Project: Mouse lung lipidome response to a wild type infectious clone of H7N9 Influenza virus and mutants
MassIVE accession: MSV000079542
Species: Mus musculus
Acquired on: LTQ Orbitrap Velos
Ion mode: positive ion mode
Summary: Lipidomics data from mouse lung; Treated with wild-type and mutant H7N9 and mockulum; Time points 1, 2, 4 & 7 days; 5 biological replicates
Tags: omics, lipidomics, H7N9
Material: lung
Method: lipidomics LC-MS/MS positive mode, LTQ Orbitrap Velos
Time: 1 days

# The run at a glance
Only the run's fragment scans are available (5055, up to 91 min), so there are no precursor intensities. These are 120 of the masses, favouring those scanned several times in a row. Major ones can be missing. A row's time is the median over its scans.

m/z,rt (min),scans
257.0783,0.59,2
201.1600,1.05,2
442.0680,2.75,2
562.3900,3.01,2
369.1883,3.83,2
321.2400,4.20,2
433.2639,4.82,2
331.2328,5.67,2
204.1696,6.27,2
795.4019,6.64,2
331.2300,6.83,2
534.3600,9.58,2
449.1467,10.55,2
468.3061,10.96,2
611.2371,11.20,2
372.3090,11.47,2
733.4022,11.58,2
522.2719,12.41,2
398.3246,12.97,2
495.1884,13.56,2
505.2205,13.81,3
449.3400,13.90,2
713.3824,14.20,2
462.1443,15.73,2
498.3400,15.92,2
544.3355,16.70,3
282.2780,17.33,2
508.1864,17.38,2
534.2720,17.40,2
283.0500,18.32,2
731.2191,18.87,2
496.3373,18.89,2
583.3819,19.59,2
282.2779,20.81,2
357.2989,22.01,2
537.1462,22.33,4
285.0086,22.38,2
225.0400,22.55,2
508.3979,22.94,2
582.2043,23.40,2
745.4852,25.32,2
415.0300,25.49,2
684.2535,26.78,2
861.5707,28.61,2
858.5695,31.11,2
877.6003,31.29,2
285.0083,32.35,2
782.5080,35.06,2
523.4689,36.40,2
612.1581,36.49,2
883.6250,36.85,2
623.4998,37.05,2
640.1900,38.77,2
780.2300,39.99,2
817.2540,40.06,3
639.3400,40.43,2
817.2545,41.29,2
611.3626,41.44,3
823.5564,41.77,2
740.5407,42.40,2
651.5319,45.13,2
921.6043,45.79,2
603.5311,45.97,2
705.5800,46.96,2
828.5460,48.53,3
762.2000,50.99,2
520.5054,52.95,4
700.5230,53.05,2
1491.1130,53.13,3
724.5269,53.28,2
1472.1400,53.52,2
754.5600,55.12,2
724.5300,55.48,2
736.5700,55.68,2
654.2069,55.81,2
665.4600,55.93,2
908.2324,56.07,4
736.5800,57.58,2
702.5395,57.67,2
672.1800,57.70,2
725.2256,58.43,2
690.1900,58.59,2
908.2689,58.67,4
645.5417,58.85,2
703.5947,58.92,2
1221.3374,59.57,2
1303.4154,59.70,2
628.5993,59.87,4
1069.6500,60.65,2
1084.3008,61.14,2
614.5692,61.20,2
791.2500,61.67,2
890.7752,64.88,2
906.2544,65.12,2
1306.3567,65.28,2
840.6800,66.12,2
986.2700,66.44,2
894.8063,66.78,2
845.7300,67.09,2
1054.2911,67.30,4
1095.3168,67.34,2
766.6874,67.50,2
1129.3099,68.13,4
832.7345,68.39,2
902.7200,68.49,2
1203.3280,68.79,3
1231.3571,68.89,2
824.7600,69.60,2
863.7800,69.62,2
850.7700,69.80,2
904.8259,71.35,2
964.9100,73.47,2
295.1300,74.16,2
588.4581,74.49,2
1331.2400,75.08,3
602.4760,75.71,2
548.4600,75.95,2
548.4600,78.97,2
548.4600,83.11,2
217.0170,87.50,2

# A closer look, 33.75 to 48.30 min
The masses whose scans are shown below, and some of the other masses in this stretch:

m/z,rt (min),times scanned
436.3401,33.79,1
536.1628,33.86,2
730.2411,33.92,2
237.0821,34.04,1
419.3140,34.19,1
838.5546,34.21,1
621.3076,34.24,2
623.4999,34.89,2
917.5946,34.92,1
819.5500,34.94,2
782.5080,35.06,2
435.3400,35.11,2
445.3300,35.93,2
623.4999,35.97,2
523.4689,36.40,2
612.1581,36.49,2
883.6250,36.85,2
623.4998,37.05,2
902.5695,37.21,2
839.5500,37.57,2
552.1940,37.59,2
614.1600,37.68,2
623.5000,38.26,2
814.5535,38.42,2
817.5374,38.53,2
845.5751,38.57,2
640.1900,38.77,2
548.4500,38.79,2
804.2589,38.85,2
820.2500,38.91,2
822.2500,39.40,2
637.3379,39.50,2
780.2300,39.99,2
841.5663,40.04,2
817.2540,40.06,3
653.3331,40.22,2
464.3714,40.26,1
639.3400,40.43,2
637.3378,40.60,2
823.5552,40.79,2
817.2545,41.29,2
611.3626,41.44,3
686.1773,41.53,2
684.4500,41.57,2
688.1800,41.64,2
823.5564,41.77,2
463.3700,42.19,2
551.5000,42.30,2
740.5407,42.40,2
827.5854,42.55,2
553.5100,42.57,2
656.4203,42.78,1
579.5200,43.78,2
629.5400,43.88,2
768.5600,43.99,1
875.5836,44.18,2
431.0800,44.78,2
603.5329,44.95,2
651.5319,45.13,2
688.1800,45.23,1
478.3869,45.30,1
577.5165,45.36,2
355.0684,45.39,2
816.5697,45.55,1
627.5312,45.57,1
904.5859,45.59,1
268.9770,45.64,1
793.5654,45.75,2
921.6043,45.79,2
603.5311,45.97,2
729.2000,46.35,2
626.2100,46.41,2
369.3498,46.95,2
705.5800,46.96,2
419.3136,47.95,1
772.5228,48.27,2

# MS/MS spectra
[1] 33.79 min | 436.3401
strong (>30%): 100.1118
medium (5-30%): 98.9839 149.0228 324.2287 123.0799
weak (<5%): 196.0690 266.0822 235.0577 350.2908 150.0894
Small ions: 100.1118 C6H14N+. Ranked ion formulas (unconfirmed): C26H46NO4+, score 0.46. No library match.

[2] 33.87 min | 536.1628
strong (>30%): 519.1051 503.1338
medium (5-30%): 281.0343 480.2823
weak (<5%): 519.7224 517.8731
Likely siloxane background ion. This scan alone may not settle the call.

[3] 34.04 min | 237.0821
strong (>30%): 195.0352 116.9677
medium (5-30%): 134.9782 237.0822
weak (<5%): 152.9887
Likely inorganic or metal-containing ion.

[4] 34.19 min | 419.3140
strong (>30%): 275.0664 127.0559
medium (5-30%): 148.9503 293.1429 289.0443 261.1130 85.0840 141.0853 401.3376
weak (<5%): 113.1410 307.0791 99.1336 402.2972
Tentative composition C26H43O4+. This scan alone may not settle the call. Much of the strong signal is not assigned to this ion.

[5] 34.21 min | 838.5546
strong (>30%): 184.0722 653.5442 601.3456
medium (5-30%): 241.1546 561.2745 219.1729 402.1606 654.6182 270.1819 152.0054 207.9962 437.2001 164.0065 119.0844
PS 40:5, C46H80NO10P, [M+H]+; phosphatidylserine by its class-specific fragments.
Peaks:
- m/z 119.0844 C9H11+
- m/z 219.1729 C15H23O+
- m/z 241.1546 C10H26O4P+
- m/z 270.1819 C11H29NO4P+
- m/z 601.3456 C31H54O9P+
- m/z 654.6182 C44H80NO2+ loss of C2HO8P

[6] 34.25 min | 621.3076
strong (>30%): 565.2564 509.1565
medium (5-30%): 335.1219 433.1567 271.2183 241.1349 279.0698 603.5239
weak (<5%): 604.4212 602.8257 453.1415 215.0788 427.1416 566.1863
The ion is C33H51O7P2+. This scan alone may not settle the call. Much of the strong signal is not assigned to this ion.

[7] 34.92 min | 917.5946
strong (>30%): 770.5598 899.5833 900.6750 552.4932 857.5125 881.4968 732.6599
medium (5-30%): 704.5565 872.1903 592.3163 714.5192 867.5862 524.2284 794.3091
Precursor loses H2O to 899.5833, C8H13NO5 to 714.5192. No formula scored well. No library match.

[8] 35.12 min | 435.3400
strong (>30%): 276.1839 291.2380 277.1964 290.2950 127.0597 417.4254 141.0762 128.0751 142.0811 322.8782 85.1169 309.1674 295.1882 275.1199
Small ions: 141.0762 C5H9N4O+. No formula scored well. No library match.

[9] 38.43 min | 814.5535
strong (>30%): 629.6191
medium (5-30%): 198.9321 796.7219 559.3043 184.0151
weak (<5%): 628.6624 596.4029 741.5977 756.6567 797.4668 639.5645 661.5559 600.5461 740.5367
Tentative composition C44H81NO10P+.
Peaks:
- m/z 184.0151 C7H7NO3P+
- m/z 629.6191 C43H81O2+ loss of CNO8P

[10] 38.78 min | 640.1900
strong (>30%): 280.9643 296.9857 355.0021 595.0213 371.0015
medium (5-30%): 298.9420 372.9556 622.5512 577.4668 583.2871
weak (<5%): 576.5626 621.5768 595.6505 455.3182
Likely siloxane background ion. This scan alone may not settle the call.

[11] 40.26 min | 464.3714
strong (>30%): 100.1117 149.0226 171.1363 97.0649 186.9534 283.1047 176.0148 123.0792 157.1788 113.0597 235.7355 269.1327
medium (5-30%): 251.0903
The ion is C28H50NO4+.

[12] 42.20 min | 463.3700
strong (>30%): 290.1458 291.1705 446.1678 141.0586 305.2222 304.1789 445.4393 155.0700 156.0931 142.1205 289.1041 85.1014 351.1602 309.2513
Small ions: 155.0700 C8H11O3+, 85.1014 C6H13+. No formula scored well. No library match.

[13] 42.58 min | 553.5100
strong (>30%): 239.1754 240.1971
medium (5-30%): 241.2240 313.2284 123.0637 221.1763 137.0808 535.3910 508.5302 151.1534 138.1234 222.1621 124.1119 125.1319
Small ions: 125.1319 C9H17+, 124.1119 C8H14N+. No formula scored well. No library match.

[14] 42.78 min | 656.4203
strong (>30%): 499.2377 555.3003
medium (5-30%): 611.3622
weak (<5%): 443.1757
Precursor loses C2H7N to 611.3622. Ranked ion formulas (unconfirmed): C31H62NO13+, score 0.26. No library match.

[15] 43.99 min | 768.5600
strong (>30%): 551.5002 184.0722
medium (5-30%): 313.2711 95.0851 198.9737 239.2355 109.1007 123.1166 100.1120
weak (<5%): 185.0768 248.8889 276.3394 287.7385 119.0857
Small ions: 123.1166 C9H15+, 109.1007 C8H13+, 100.1120 C6H14N+, 95.0851 C7H11+. No formula scored well. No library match.

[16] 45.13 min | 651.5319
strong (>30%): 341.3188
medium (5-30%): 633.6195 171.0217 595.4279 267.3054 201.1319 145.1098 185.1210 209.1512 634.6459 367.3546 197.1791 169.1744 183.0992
Tentative composition C43H71O4+.
Peaks:
- m/z 341.3188 C25H41+
- m/z 367.3546 C24H47O2+

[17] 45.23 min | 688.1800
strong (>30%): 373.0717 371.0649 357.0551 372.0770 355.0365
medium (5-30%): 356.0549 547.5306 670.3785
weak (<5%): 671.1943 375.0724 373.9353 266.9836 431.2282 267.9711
Likely siloxane background ion. This scan alone may not settle the call.

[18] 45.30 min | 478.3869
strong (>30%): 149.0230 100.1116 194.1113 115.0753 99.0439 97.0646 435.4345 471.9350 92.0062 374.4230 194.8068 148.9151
Tentative composition C29H52NO4+.
Peaks:
- m/z 97.0646 C6H9O+
- m/z 99.0439 C5H7O2+
- m/z 115.0753 C6H11O2+
- m/z 149.0230 C8H5O3+

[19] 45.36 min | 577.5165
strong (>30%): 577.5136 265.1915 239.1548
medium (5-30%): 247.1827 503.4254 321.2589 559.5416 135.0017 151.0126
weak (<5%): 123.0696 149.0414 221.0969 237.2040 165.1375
The ion is C37H69O4+. This scan alone may not settle the call. Much of the strong signal is not assigned to this ion.

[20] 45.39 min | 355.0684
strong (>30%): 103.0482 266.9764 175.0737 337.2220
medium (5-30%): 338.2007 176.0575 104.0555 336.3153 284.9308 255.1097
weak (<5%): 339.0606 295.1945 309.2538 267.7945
Likely siloxane background ion. This scan alone may not settle the call.

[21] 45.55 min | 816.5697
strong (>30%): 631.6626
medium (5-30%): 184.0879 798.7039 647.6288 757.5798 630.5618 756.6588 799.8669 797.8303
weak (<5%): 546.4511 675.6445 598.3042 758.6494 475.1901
Tentative composition C44H83NO10P+. This scan alone may not settle the call. Much of the strong signal is not assigned to this ion.

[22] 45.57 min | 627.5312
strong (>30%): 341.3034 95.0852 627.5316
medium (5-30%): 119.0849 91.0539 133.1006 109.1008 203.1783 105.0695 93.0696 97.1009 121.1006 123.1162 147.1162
Tentative composition C41H71O4+.
Peaks:
- m/z 91.0539 C7H7+
- m/z 93.0696 C7H9+
- m/z 95.0852 C7H11+
- m/z 97.1009 C7H13+
- m/z 105.0695 C8H9+
- m/z 109.1008 C8H13+
- m/z 119.0849 C9H11+
- m/z 121.1006 C9H13+
- m/z 123.1162 C9H15+
- m/z 133.1006 C10H13+
- m/z 147.1162 C11H15+
- m/z 203.1783 C15H23+
- m/z 341.3034 C21H41O3+
- m/z 627.5316 C41H71O4+ precursor

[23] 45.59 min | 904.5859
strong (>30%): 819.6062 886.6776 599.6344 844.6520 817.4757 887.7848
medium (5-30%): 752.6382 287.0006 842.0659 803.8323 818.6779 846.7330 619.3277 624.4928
Tentative composition C47H87NO13P+.

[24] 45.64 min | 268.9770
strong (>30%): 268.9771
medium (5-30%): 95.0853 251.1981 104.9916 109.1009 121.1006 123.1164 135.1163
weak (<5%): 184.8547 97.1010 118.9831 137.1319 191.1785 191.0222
No formula scored well. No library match.

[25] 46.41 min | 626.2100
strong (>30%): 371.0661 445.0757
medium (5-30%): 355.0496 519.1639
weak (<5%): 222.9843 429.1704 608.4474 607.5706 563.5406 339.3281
Likely siloxane background ion. This scan alone may not settle the call.

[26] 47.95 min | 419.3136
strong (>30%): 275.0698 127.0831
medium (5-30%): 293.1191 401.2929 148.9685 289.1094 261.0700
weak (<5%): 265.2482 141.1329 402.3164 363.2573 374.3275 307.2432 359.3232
Tentative composition C26H43O4+. This scan alone may not settle the call. Much of the strong signal is not assigned to this ion.

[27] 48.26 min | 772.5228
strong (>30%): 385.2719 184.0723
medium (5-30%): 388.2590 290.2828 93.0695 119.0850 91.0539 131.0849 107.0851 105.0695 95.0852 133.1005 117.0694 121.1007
The ion is C45H75NO7P+. Likely class: Glycerophospholipids.
Peaks:
- m/z 91.0539 C7H7+
- m/z 93.0695 C7H9+
- m/z 95.0852 C7H11+
- m/z 105.0695 C8H9+
- m/z 107.0851 C8H11+
- m/z 117.0694 C9H9+
- m/z 119.0850 C9H11+
- m/z 121.1007 C9H13+
- m/z 131.0849 C10H11+
- m/z 133.1005 C10H13+
- m/z 184.0723 C5H15NO4P+
- m/z 290.2828 C20H36N+
- m/z 388.2590 C20H39NO4P+

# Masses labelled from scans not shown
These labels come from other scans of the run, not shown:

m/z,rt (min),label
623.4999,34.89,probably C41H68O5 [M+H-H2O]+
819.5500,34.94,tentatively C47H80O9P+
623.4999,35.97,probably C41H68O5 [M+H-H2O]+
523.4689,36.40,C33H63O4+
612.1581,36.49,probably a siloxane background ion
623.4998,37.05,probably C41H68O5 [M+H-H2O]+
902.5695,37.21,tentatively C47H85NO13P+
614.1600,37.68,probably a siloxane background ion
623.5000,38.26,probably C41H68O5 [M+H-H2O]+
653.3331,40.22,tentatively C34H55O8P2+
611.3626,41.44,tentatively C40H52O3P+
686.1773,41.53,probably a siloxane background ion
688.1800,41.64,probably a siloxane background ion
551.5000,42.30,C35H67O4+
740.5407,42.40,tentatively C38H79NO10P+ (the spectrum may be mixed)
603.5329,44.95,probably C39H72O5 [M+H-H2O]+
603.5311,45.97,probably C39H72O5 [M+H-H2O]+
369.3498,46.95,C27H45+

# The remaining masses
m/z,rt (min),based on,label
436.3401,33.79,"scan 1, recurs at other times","unknown (perhaps background, or a peak's tail)"
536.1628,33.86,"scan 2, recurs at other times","probably a siloxane background ion (perhaps background, or a peak's tail)"
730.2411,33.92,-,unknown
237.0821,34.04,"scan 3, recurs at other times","probably an inorganic or metal-containing ion (perhaps background, or a peak's tail)"
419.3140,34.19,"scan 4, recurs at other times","tentatively C26H43O4+ (the spectrum may be mixed) (perhaps background, or a peak's tail)"
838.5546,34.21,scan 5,"PS 40:5, C46H80NO10P [M+H]+"
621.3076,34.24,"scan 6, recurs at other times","probably C33H51O7P2+ (the spectrum may be mixed) (perhaps background, or a peak's tail)"
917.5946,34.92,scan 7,unknown
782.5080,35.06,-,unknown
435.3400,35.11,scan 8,unknown
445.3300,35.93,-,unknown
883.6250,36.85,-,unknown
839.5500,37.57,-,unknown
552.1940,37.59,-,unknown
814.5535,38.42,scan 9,tentatively C44H81NO10P+
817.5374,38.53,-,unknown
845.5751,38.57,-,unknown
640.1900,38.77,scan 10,probably a siloxane background ion
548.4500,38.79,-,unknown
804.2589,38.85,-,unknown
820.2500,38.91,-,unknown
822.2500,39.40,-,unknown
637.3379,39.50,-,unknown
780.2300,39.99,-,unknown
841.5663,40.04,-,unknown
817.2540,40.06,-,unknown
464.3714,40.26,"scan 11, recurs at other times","probably C28H50NO4+ (perhaps background, or a peak's tail)"
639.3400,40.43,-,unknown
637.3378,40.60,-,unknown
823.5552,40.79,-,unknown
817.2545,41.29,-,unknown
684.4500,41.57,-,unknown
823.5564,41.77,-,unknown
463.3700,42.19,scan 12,unknown
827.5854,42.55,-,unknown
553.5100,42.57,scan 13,unknown
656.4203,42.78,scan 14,unknown
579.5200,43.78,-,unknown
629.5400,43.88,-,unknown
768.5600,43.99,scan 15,unknown
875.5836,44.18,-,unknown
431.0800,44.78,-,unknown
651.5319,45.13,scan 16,tentatively C43H71O4+
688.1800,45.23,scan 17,probably a siloxane background ion
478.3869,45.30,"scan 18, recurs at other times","tentatively C29H52NO4+ (perhaps background, or a peak's tail)"
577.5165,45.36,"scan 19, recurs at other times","probably C37H69O4+ (the spectrum may be mixed) (perhaps background, or a peak's tail)"
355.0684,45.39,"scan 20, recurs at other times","probably a siloxane background ion (perhaps background, or a peak's tail)"
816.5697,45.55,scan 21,tentatively C44H83NO10P+ (the spectrum may be mixed)
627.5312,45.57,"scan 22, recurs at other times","tentatively C41H71O4+ (perhaps background, or a peak's tail)"
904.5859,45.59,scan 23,tentatively C47H87NO13P+
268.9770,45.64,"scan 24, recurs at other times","unknown (perhaps background, or a peak's tail)"
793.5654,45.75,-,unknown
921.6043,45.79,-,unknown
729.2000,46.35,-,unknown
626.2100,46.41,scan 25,probably a siloxane background ion
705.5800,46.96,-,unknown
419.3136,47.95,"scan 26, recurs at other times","tentatively C26H43O4+ (the spectrum may be mixed) (perhaps background, or a peak's tail)"
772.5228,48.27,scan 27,C45H75NO7P+